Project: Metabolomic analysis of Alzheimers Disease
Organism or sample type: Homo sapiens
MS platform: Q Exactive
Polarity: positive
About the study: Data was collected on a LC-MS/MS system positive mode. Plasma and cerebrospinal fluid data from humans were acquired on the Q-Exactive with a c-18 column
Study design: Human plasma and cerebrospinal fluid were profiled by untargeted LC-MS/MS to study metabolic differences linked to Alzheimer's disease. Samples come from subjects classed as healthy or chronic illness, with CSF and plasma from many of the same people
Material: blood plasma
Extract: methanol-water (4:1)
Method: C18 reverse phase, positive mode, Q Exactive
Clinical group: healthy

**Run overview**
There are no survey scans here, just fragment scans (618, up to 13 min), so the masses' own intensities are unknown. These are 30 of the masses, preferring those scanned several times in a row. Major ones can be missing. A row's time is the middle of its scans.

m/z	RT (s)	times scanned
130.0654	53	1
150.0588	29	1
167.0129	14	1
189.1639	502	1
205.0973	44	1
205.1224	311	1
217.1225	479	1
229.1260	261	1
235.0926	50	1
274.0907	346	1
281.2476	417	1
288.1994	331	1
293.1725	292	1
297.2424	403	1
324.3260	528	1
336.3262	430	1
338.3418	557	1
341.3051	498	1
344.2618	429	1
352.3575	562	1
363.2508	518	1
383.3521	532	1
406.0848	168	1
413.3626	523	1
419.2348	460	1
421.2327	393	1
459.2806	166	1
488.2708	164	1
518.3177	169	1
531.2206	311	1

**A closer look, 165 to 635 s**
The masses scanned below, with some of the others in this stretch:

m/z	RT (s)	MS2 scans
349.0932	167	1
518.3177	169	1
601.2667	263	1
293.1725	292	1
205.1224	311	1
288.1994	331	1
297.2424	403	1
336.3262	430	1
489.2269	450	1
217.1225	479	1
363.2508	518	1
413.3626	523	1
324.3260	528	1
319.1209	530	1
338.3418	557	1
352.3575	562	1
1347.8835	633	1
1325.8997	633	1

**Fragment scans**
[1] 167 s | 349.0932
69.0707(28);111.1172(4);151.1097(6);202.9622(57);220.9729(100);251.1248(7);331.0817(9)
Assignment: Ion C12H22NaO8S+, likely [M+Na]+ of C12H22O8S; structure open.
Peaks: 69.0707: C5H9+; 111.1172: C8H15+; 151.1097: C8H16NaO+; 202.9622: C4H4NaO6S+; 220.9729: C4H6NaO7S+

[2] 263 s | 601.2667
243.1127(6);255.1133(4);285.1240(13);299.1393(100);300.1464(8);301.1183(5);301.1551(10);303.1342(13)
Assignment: Composition C33H37N4O7+; not identified further.

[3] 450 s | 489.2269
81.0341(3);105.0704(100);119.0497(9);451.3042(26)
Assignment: Tentative formulas, best first: C30H33O6+, score 0.53. If C30H33O6+: peaks explained: 119.0497 C8H7O+, 105.0704 C8H9+.

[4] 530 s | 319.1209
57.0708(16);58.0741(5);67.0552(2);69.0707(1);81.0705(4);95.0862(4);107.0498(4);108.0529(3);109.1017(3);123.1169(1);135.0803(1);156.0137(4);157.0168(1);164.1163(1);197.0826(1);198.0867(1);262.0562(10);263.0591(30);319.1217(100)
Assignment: Neutral losses: C4H8 to 263.0591. Low-mass fragments fit 109.1017 C8H13+, 107.0498 C7H7O+, 95.0862 C7H11+, 81.0705 C6H9+.

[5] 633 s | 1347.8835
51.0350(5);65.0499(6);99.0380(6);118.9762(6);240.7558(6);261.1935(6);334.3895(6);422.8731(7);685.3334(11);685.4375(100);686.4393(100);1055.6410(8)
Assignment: Composition C84H126NaO8P2+; not identified further. This ion alone may not settle the call. Much of the strong signal is not assigned to this ion.

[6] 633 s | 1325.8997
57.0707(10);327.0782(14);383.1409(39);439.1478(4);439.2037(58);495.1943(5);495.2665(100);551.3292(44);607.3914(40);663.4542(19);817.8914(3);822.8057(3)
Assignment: [2M+H]+ of C42H63O4P, probably Tris(2,4-di-tert-butylphenyl)phosphate, CC(C)(C)c1ccc(OP(=O)(Oc2ccc(C(C)(C)C)cc2C(C)(C)C)Oc2ccc(C(C)(C)C)cc2C(C)(C)C)c(C(C)(C)C)c1. Likely class: Organic phosphoric acids and derivatives. This ion alone may not settle the call.
Peaks: 57.0707: C4H9+; 327.0782: C11H21O7P2+; 383.1409: C15H29O7P2+; 439.1478: C28H24O3P+

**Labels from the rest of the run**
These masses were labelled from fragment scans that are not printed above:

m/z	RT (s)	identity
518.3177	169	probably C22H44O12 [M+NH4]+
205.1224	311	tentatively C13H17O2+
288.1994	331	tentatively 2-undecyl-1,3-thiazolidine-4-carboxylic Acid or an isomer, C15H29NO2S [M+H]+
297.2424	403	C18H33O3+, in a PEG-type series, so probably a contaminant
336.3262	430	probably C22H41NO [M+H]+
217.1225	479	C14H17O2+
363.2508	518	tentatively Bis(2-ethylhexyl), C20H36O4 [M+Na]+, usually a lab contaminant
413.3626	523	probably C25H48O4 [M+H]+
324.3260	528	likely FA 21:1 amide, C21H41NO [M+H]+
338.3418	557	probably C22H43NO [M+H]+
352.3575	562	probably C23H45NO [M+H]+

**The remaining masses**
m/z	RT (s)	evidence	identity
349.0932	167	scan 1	probably C12H22O8S [M+Na]+
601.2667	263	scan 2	probably C33H37N4O7+
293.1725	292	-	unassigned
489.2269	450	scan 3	unassigned
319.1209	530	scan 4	unassigned
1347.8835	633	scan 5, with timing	probably [2M+Na]+ of the molecule that gives 1325.8997 (likely Tris(2,4-di-tert-butylphenyl)phosphate), usually a lab contaminant
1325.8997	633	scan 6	likely Tris(2,4-di-tert-butylphenyl)phosphate, C42H63O4P [2M+H]+, usually a lab contaminant

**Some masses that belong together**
- At 633 s, 2 masses probably come from one molecule, likely Tris(2,4-di-tert-butylphenyl)phosphate (C42H63O4P), usually a lab contaminant: 1325.8997 [2M+H]+ and 1347.8835 [2M+Na]+.